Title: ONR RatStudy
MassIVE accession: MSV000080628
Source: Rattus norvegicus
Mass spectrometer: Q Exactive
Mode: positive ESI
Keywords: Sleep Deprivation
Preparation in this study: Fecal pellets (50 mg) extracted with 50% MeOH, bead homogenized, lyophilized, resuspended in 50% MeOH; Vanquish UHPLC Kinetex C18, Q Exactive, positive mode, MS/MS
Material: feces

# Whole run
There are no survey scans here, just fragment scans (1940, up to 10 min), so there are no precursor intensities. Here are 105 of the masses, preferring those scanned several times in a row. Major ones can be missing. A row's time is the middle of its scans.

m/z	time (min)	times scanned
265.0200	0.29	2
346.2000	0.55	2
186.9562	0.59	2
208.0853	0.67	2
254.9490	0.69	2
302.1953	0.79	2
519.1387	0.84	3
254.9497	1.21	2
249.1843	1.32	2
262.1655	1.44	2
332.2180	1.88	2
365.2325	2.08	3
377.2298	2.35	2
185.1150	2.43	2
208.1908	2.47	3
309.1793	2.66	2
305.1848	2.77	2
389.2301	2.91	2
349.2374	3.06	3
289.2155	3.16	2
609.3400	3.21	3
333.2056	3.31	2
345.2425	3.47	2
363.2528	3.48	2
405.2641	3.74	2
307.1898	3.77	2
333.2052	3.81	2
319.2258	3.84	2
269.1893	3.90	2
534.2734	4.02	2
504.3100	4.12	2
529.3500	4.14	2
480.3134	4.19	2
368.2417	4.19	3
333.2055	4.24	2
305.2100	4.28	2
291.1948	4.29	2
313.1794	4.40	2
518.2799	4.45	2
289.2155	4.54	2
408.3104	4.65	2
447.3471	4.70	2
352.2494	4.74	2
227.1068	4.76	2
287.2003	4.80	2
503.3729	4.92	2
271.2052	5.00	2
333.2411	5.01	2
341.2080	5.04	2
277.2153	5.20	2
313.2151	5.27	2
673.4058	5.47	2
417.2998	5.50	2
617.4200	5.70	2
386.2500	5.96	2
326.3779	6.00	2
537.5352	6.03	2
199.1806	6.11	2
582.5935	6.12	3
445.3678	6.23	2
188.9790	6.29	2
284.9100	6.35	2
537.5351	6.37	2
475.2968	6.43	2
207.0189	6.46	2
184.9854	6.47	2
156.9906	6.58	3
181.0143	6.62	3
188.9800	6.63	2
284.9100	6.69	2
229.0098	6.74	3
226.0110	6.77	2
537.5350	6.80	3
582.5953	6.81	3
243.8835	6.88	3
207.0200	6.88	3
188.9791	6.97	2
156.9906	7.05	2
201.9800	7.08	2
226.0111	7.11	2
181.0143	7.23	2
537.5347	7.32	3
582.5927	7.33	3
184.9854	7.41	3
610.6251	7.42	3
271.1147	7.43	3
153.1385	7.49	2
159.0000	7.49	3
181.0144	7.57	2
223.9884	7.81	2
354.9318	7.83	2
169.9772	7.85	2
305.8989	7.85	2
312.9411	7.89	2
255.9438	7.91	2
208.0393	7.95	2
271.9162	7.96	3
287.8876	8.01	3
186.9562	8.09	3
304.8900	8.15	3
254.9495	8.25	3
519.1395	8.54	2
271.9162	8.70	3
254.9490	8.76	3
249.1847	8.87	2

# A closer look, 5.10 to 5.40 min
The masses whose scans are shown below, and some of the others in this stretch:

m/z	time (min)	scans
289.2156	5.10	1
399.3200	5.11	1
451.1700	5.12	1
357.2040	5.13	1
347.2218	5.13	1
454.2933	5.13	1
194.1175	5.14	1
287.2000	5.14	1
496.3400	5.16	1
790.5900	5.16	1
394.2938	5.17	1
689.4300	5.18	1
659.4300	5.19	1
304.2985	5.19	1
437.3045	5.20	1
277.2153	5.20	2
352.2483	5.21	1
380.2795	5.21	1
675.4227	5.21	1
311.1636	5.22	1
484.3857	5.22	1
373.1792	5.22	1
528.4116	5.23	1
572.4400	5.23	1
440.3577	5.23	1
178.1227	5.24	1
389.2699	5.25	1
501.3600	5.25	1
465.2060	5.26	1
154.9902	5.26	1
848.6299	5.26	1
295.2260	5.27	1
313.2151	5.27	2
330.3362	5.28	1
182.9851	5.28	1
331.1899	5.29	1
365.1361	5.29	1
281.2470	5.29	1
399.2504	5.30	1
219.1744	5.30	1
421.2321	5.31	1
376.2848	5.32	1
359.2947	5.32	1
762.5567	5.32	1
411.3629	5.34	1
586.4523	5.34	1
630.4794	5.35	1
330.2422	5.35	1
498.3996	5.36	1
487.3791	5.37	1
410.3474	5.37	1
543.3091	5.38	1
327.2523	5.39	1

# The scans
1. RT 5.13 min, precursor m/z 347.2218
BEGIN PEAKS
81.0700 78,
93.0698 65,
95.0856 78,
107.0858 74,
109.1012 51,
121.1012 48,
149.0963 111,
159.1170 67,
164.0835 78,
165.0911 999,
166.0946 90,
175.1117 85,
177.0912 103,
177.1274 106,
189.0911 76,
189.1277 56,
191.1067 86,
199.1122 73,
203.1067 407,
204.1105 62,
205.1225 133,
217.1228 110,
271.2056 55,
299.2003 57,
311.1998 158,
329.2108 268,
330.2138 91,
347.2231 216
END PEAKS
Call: Likely formula C21H30O4 ([M+H]+, ion C21H31O4+).
Peak assignments: 81.0700 = C6H9+; 93.0698 = C7H9+; 95.0856 = C7H11+; 107.0858 = C8H11+; 109.1012 = C8H13+; 121.1012 = C9H13+; 149.0963 = C10H13O+; 159.1170 = C12H15+; 165.0911 = C10H13O2+; 175.1117 = C12H15O+; 177.0912 = C11H13O2+; 177.1274 = C12H17O+; 189.0911 = C12H13O2+; 189.1277 = C13H17O+; 191.1067 = C12H15O2+; 199.1122 = C14H15O+; 203.1067 = C13H15O2+; 205.1225 = C13H17O2+; 217.1228 = C14H17O2+; 271.2056 = C19H27O+ (loss of C2H4O3); 299.2003 = C20H27O2+ (loss of CH4O2); 311.1998 = C21H27O2+ (loss of 2 H2O); 329.2108 = C21H29O3+ (loss of H2O); 347.2231 = C21H31O4+ (precursor)
Candidates for C21H30O4 [M+H]+, with the chance of each: Cc1c(C)c2c(c(C)c1O)C=CC(C)(CCCC(C)CCC(=O)O)O2 (in silico) 0.13; none of these 0.87

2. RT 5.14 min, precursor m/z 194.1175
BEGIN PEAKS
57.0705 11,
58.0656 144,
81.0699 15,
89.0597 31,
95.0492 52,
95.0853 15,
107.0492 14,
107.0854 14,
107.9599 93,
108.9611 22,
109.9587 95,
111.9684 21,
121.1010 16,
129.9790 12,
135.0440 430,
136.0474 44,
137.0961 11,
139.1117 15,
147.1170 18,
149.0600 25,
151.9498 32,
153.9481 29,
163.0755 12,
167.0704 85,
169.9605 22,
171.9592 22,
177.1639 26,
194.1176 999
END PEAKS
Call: Likely formula C11H15NO2 ([M+H]+, ion C11H16NO2+).
Peak assignments: 58.0656 = C3H8N+; 95.0492 = C6H7O+ (loss of C5H9NO); 135.0440 = C8H7O2+ (loss of C3H9N); 149.0600 = C9H9O2+ (loss of C2H7N); 194.1176 = C11H16NO2+ (precursor)

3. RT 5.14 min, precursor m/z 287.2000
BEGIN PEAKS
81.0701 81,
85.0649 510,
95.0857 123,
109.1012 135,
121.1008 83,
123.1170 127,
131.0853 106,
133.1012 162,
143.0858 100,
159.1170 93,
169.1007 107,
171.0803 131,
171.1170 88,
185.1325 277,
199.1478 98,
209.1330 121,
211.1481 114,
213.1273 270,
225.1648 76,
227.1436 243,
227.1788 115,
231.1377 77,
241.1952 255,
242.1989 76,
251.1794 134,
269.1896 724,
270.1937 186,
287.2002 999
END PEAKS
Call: Likely formula C19H26O2 ([M+H]+, ion C19H27O2+).
Peak assignments: 81.0701 = C6H9+; 85.0649 = C5H9O+; 95.0857 = C7H11+; 109.1012 = C8H13+; 121.1008 = C9H13+; 123.1170 = C9H15+; 131.0853 = C10H11+; 133.1012 = C10H13+; 143.0858 = C11H11+; 159.1170 = C12H15+; 169.1007 = C13H13+; 171.0803 = C12H11O+; 171.1170 = C13H15+; 185.1325 = C14H17+; 199.1478 = C15H19+ (loss of C4H8O2); 209.1330 = C16H17+; 211.1481 = C16H19+ (loss of C3H8O2); 213.1273 = C15H17O+ (loss of C4H10O); 225.1648 = C17H21+ (loss of C2H6O2); 227.1436 = C16H19O+ (loss of C3H8O); 227.1788 = C17H23+ (loss of C2H4O2); 231.1377 = C15H19O2+ (loss of C4H8); 241.1952 = C18H25+ (loss of CH2O2); 251.1794 = C19H23+ (loss of 2 H2O); 269.1896 = C19H25O+ (loss of H2O); 287.2002 = C19H27O2+ (precursor)

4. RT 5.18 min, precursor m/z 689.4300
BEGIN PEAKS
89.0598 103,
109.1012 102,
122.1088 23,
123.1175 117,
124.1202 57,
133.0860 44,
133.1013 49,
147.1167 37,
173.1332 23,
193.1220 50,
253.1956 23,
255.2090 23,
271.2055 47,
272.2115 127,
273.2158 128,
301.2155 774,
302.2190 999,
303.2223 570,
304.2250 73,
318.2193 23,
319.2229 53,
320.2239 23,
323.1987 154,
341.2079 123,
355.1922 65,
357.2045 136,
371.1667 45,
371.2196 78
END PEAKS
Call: Small ions: 123.1175 C9H15+, 109.1012 C8H13+, 89.0598 C4H9O2+.

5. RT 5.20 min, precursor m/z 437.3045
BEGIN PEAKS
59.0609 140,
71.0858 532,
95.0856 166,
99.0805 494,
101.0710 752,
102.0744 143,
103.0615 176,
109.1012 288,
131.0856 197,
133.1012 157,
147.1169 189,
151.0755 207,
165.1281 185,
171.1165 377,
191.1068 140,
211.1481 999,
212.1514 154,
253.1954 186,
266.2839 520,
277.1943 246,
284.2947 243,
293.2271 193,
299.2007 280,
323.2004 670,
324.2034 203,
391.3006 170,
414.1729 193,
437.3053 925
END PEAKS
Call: Tentative composition C29H41O3+.
Peak assignments: 71.0858 = C5H11+; 95.0856 = C7H11+; 99.0805 = C6H11O+; 109.1012 = C8H13+; 131.0856 = C10H11+; 133.1012 = C10H13+; 147.1169 = C11H15+; 151.0755 = C9H11O2+; 165.1281 = C11H17O+; 171.1165 = C13H15+; 191.1068 = C12H15O2+; 211.1481 = C16H19+; 253.1954 = C19H25+; 277.1943 = C21H25+; 293.2271 = C22H29+; 299.2007 = C20H27O2+; 323.2004 = C22H27O2+; 391.3006 = C28H39O+ (loss of CH2O2); 437.3053 = C29H41O3+ (precursor)

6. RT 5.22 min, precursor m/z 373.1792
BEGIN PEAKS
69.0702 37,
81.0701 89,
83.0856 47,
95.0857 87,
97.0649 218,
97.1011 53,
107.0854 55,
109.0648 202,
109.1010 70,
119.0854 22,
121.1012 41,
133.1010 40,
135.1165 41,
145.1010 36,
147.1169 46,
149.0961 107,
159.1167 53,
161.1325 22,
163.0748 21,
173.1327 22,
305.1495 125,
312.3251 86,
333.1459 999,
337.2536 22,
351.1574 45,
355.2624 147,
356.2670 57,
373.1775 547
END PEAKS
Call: Small ions: 159.1167 C12H15+, 109.1010 C8H13+, 107.0854 C8H11+, 97.1011 C7H13+, 95.0857 C7H11+, 81.0701 C6H9+. Tentative formulas, best first: C17H29N2O5S+, score 0.09.

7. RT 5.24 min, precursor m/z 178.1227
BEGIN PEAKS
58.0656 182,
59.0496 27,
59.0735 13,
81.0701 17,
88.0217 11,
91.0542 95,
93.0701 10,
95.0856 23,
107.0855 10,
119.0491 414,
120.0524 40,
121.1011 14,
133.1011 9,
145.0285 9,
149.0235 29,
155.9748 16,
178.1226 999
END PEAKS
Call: Ion formula C11H16NO+; adduct and structure open.
Peak assignments: 58.0656 = C3H8N+; 59.0496 = C3H7O+; 81.0701 = C6H9+ (loss of C5H7NO); 91.0542 = C7H7+ (loss of C4H9NO); 95.0856 = C7H11+ (loss of C4H5NO); 119.0491 = C8H7O+ (loss of C3H9N); 178.1226 = C11H16NO+ (precursor)
Candidates for C11H16NO [M]+, with the chance of each: (3-formylphenyl)methyl-trimethylazanium, C[N+](C)(C)Cc1cccc(C=O)c1 0.31; (2-formylphenyl)methyl-trimethylazanium, C[N+](C)(C)Cc1ccccc1C=O 0.27; trimethyl(phenacyl)azanium, C[N+](C)(C)CC(=O)c1ccccc1 0.16; (4-formylphenyl)methyl-trimethylazanium, C[N+](C)(C)Cc1ccc(C=O)cc1 0.04; none of these 0.22

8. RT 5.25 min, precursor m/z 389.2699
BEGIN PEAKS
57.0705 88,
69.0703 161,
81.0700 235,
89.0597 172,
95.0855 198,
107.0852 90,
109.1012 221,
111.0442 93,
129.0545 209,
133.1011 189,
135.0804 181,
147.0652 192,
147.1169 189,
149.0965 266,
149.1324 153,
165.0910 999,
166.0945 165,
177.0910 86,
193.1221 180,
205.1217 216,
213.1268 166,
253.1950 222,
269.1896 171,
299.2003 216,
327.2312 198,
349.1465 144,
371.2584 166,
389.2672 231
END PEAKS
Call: Tentative composition C24H37O4+.
Peak assignments: 57.0705 = C4H9+; 69.0703 = C5H9+; 81.0700 = C6H9+; 95.0855 = C7H11+; 107.0852 = C8H11+; 109.1012 = C8H13+; 111.0442 = C6H7O2+; 129.0545 = C6H9O3+; 133.1011 = C10H13+; 135.0804 = C9H11O+; 147.0652 = C6H11O4+; 147.1169 = C11H15+; 149.0965 = C10H13O+; 149.1324 = C11H17+; 165.0910 = C10H13O2+; 177.0910 = C11H13O2+; 193.1221 = C12H17O2+; 205.1217 = C13H17O2+; 213.1268 = C15H17O+; 253.1950 = C19H25+; 269.1896 = C19H25O+; 299.2003 = C20H27O2+ (loss of C4H10O2); 327.2312 = C22H31O2+ (loss of C2H6O2); 371.2584 = C24H35O3+ (loss of H2O); 389.2672 = C24H37O4+ (precursor)

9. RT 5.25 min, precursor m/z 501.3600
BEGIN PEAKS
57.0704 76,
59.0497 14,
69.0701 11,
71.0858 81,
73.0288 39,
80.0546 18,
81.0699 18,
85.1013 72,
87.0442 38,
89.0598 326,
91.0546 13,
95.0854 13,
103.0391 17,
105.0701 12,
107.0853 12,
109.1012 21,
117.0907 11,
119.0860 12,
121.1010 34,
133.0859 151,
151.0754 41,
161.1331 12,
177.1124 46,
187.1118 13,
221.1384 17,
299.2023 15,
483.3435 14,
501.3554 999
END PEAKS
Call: Tentative composition C31H49O5+. A better scan would help confirm this.
Peak assignments: 57.0704 = C4H9+; 59.0497 = C3H7O+; 71.0858 = C5H11+; 73.0288 = C3H5O2+; 81.0699 = C6H9+; 85.1013 = C6H13+; 87.0442 = C4H7O2+; 95.0854 = C7H11+; 103.0391 = C4H7O3+; 109.1012 = C8H13+; 121.1010 = C9H13+; 151.0754 = C9H11O2+; 187.1118 = C13H15O+; 299.2023 = C20H27O2+; 483.3435 = C31H47O4+ (loss of H2O); 501.3554 = C31H49O5+ (precursor)

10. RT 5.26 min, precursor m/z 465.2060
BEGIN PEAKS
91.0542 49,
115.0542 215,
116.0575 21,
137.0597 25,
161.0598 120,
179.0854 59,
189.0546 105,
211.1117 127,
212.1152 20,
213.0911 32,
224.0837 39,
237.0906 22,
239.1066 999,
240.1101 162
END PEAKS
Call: Small ions: 115.0542 C9H7+. Tentative formulas, best first: C19H33N2O11+, score 0.13.

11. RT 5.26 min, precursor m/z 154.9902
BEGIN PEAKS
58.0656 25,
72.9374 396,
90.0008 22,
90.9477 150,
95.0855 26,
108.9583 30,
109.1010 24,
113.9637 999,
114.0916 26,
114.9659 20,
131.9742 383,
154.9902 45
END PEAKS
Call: Likely inorganic or metal-containing ion.

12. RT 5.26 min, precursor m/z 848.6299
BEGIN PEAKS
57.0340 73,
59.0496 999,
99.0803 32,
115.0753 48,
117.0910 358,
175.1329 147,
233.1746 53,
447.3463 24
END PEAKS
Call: [M+NH4]+ of C42H86O15, probably CC(O)COC(C)COC(C)COC(C)COC(C)COC(C)COC(C)COC(C)COC(C)COC(C)COC(C)COC(C)COC(C)COC(C)CO. Likely class: Organooxygen compounds.
Peak assignments: 57.0340 = C3H5O+; 59.0496 = C3H7O+; 115.0753 = C6H11O2+; 117.0910 = C6H13O2+; 175.1329 = C9H19O3+; 233.1746 = C12H25O4+
Candidates for C42H86O15 [M+NH4]+, with the chance of each: CC(O)COC(C)COC(C)COC(C)COC(C)COC(C)COC(C)COC(C)COC(C)COC(C)COC(C)COC(C)COC(C)COC(C)CO 0.78; none of these 0.22

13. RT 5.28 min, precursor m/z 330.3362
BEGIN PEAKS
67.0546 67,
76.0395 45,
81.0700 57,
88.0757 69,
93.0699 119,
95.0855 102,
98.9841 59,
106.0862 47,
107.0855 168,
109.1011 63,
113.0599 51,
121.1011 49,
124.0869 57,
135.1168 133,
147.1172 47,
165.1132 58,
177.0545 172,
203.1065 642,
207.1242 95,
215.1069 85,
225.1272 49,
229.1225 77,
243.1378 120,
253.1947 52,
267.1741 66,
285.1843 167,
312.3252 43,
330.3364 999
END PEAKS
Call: Ion formula C20H44NO2+; adduct and structure open. A better scan would help confirm this.

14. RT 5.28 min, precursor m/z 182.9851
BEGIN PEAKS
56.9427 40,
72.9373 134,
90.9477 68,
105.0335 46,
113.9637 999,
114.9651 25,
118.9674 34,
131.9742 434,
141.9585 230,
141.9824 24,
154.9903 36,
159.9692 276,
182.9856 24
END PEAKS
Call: Likely inorganic or metal-containing ion.

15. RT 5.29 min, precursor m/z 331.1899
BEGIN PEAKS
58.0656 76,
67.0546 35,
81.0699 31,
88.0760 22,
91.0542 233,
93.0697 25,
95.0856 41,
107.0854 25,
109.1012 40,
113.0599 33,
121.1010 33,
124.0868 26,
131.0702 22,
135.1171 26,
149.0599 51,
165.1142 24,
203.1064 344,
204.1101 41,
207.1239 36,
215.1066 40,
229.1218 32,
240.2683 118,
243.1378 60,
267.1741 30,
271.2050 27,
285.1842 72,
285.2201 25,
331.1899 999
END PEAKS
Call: Likely formula C20H26O4 ([M+H]+, ion C20H27O4+).
Peak assignments: 67.0546 = C5H7+; 81.0699 = C6H9+; 91.0542 = C7H7+; 93.0697 = C7H9+; 95.0856 = C7H11+; 107.0854 = C8H11+; 109.1012 = C8H13+; 113.0599 = C6H9O2+; 121.1010 = C9H13+; 131.0702 = C6H11O3+; 135.1171 = C10H15+; 149.0599 = C9H9O2+; 203.1064 = C13H15O2+; 215.1066 = C14H15O2+; 229.1218 = C15H17O2+; 243.1378 = C16H19O2+ (loss of C4H8O2); 267.1741 = C19H23O+ (loss of CH2O2 + H2O); 285.1842 = C19H25O2+ (loss of CH2O2); 331.1899 = C20H27O4+ (precursor)

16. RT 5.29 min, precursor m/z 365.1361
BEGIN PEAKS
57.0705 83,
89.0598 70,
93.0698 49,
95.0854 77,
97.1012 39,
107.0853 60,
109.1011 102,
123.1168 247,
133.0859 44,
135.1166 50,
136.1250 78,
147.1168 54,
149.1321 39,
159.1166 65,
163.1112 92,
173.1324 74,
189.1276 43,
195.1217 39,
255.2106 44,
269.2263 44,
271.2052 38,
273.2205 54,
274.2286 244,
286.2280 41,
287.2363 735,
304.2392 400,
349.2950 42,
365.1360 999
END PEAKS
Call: Ion formula C20H22NaO5+; adduct and structure open. This ion alone may not settle the call. Some main peaks are unassigned, so the spectrum may be mixed.

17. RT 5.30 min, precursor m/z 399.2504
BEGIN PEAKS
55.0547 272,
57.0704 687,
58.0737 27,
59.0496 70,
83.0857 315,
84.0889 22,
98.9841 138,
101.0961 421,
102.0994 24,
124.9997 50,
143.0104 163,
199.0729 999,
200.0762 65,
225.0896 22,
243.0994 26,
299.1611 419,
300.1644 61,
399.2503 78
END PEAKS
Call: Best structure, with high confidence: Tri(butoxyethyl)phosphate, CCCCOCCOP(=O)(OCCOCCCC)OCCOCCCC (C18H39O7P, [M+H]+).
Peak assignments: 55.0547 = C4H7+; 57.0704 = C4H9+ from *CCCC; 59.0496 = C3H7O+; 83.0857 = C6H11+; 98.9841 = H4O4P+; 101.0961 = C6H13O+ from *CCOCCCC; 124.9997 = C2H6O4P+; 143.0104 = C2H8O5P+; 199.0729 = C6H16O5P+; 299.1611 = C12H28O6P+ from *OP(=O)(OCCOCCCC)OCCOCCCC; 399.2503 = C18H40O7P+ (precursor)
Candidates for C18H39O7P [M+H]+, with the chance of each: Tri(butoxyethyl)phosphate, CCCCOCCOP(=O)(OCCOCCCC)OCCOCCCC 0.97; none of these 0.03

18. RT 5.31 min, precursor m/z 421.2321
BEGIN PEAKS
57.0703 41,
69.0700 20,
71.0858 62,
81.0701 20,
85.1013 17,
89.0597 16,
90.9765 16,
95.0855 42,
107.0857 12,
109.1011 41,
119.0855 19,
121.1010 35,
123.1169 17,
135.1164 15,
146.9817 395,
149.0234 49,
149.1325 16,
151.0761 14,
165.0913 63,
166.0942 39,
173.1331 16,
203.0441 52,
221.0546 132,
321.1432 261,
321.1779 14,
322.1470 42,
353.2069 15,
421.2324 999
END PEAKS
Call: Elutes with scan 17, and the two masses fit one molecule, C18H39O7P, as [M+H]+ there and [M+Na]+ here. [M+Na]+ of C18H39O7P, probably Tri(butoxyethyl)phosphate, CCCCOCCOP(=O)(OCCOCCCC)OCCOCCCC.
Peak assignments: 57.0703 = C4H9+ from *CCCC; 69.0700 = C5H9+; 71.0858 = C5H11+; 81.0701 = C6H9+; 85.1013 = C6H13+; 89.0597 = C4H9O2+; 95.0855 = C7H11+; 109.1011 = C8H13+; 119.0855 = C9H11+; 121.1010 = C9H13+; 123.1169 = C9H15+; 146.9817 = C2H5NaO4P+; 149.1325 = C11H17+; 165.0913 = C10H13O2+; 173.1331 = C13H17+; 203.0441 = C6H13NaO4P+; 221.0546 = C6H15NaO5P+; 321.1432 = C12H27NaO6P+; 421.2324 = C18H39NaO7P+ (precursor)
Candidates for C18H39O7P [M+Na]+, with the chance of each: Tri(butoxyethyl)phosphate, CCCCOCCOP(=O)(OCCOCCCC)OCCOCCCC 0.80; tris[2-(2-methylpropoxy)ethyl] phosphate, CC(C)COCCOP(=O)(OCCOCC(C)C)OCCOCC(C)C 0.04; tris(6-hydroxyhexyl) phosphate, O=P(OCCCCCCO)(OCCCCCCO)OCCCCCCO 0.04; none of these 0.12

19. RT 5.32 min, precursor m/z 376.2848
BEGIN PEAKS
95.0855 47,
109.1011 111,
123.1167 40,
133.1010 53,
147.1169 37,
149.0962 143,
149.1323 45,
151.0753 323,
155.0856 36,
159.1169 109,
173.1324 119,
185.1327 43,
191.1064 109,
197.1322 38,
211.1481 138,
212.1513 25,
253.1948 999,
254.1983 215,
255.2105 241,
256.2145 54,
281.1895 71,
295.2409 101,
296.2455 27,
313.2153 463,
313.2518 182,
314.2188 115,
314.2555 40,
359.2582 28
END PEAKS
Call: Likely formula C23H34O3 ([M+NH4]+, ion C23H38NO3+).
Peak assignments: 95.0855 = C7H11+; 109.1011 = C8H13+; 133.1010 = C10H13+; 149.0962 = C10H13O+; 149.1323 = C11H17+; 151.0753 = C9H11O2+; 159.1169 = C12H15+; 173.1324 = C13H17+; 185.1327 = C14H17+; 191.1064 = C12H15O2+; 255.2105 = C19H27+; 281.1895 = C20H25O+; 295.2409 = C22H31+; 313.2153 = C21H29O2+; 313.2518 = C22H33O+ (loss of CH5NO2)
Candidates for C23H34O3 [M+NH4]+, with the chance of each: CCOC1CC2C(C)(C(=O)OC)CCCC2(C)c2ccc(C(C)C)cc21 (in silico) 0.11; none of these 0.89

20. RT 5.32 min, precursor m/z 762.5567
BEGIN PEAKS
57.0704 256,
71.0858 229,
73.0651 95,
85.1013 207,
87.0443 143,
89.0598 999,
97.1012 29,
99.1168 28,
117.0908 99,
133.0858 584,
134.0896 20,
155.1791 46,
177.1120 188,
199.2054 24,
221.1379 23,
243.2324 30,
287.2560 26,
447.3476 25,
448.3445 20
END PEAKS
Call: Likely formula C37H76O14 ([M+NH4]+, ion C37H80NO14+).
Peak assignments: 57.0704 = C4H9+; 71.0858 = C5H11+; 73.0651 = C4H9O+; 85.1013 = C6H13+; 87.0443 = C4H7O2+; 89.0598 = C4H9O2+; 117.0908 = C6H13O2+; 133.0858 = C6H13O3+; 155.1791 = C11H23+; 177.1120 = C8H17O4+
Candidates for C37H76O14 [M+NH4]+, with the chance of each: CCCCCCCCCCCOCCOCCOCCOCCOCCOCCOCCOCCOCCOCCOCCOCCOCCO 0.46; none of these 0.54

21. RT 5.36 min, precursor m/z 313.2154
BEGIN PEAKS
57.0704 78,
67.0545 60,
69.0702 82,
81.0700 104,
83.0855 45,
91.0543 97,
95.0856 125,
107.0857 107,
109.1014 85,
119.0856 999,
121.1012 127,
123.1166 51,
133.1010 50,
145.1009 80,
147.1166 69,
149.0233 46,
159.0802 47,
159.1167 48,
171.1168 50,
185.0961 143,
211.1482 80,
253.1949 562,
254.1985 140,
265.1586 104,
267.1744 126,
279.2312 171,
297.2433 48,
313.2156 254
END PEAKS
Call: Tentative composition C21H29O2+.
Peak assignments: 57.0704 = C4H9+; 67.0545 = C5H7+; 69.0702 = C5H9+; 81.0700 = C6H9+; 83.0855 = C6H11+; 91.0543 = C7H7+; 95.0856 = C7H11+; 107.0857 = C8H11+; 109.1014 = C8H13+; 119.0856 = C9H11+; 121.1012 = C9H13+; 123.1166 = C9H15+; 133.1010 = C10H13+; 145.1009 = C11H13+; 147.1166 = C11H15+; 159.0802 = C11H11O+; 159.1167 = C12H15+; 171.1168 = C13H15+; 185.0961 = C13H13O+; 211.1482 = C16H19+; 253.1949 = C19H25+ (loss of C2H4O2); 265.1586 = C19H21O+; 267.1744 = C19H23O+ (loss of C2H6O); 313.2156 = C21H29O2+ (precursor)

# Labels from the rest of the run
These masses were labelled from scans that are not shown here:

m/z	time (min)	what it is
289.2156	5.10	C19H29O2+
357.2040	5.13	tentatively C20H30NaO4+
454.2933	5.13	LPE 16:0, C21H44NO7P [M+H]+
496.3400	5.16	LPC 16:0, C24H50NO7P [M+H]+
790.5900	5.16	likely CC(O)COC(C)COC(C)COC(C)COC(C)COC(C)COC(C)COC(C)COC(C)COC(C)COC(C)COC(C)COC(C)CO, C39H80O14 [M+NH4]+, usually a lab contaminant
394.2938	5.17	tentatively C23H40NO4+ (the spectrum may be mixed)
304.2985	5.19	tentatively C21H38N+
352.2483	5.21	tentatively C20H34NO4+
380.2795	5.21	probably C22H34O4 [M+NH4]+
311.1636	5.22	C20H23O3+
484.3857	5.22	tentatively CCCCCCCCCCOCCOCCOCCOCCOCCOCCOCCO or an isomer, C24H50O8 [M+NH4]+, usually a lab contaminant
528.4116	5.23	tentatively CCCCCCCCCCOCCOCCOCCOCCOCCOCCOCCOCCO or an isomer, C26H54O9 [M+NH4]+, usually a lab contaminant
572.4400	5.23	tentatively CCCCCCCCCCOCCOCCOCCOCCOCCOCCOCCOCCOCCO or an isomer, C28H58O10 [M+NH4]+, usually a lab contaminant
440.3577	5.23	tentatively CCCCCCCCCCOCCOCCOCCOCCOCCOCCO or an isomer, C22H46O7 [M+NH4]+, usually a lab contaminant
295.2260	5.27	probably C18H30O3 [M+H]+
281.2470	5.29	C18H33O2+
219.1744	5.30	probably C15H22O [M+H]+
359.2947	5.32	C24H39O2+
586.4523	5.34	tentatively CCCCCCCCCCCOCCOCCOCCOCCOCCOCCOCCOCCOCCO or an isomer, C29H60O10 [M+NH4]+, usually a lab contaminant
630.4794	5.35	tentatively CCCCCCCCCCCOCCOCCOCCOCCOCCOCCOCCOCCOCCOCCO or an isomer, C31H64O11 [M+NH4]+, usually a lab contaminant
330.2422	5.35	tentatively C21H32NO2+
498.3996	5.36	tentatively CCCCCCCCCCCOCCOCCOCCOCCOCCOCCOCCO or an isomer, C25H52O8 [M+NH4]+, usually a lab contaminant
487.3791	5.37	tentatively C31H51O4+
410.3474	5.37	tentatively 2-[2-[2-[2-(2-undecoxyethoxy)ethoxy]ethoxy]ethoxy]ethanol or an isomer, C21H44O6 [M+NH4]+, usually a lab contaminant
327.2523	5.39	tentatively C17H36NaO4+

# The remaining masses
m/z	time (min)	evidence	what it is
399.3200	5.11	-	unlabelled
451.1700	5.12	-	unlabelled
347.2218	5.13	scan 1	probably C21H30O4 [M+H]+
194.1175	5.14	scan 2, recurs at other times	probably C11H15NO2 [M+H]+ (perhaps background, or a peak's tail)
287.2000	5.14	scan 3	probably C19H26O2 [M+H]+
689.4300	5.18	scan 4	unlabelled
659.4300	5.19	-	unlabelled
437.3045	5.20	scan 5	tentatively C29H41O3+
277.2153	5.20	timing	probably [M+H-H2O]+ of the molecule that gives 295.2260 (C18H30O3)
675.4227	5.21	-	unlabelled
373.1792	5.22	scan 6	unlabelled
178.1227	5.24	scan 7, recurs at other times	C11H16NO+ (perhaps background, or a peak's tail)
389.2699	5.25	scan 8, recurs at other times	tentatively C24H37O4+ (perhaps background, or a peak's tail)
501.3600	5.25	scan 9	tentatively C31H49O5+
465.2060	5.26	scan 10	unlabelled
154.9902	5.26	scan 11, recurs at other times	probably an inorganic or metal-containing ion (perhaps background, or a peak's tail)
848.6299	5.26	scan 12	likely CC(O)COC(C)COC(C)COC(C)COC(C)COC(C)COC(C)COC(C)COC(C)COC(C)COC(C)COC(C)COC(C)COC(C)CO, C42H86O15 [M+NH4]+, usually a lab contaminant
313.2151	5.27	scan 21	tentatively C21H29O2+
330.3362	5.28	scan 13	probably C20H44NO2+
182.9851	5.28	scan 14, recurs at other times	probably an inorganic or metal-containing ion (perhaps background, or a peak's tail)
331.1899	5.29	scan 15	probably C20H26O4 [M+H]+
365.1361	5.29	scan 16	probably C20H22NaO5+ (the spectrum may be mixed)
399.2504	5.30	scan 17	Tri(butoxyethyl)phosphate, C18H39O7P [M+H]+, usually a lab contaminant
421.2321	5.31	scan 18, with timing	probably [M+Na]+ of the molecule that gives 399.2504 (Tri(butoxyethyl)phosphate), usually a lab contaminant
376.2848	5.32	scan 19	probably C23H34O3 [M+NH4]+
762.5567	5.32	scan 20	probably C37H76O14 [M+NH4]+, in a PEG-type series, so probably a contaminant
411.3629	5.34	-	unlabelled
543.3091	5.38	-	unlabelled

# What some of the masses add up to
- At 5.27 min, 2 masses probably come from one molecule, C18H30O3: 295.2260 [M+H]+ and 277.2153 [M+H-H2O]+.
- At 5.30 min, 2 masses probably come from one molecule, Tri(butoxyethyl)phosphate (C18H39O7P), usually a lab contaminant: 399.2504 [M+H]+ and 421.2321 [M+Na]+.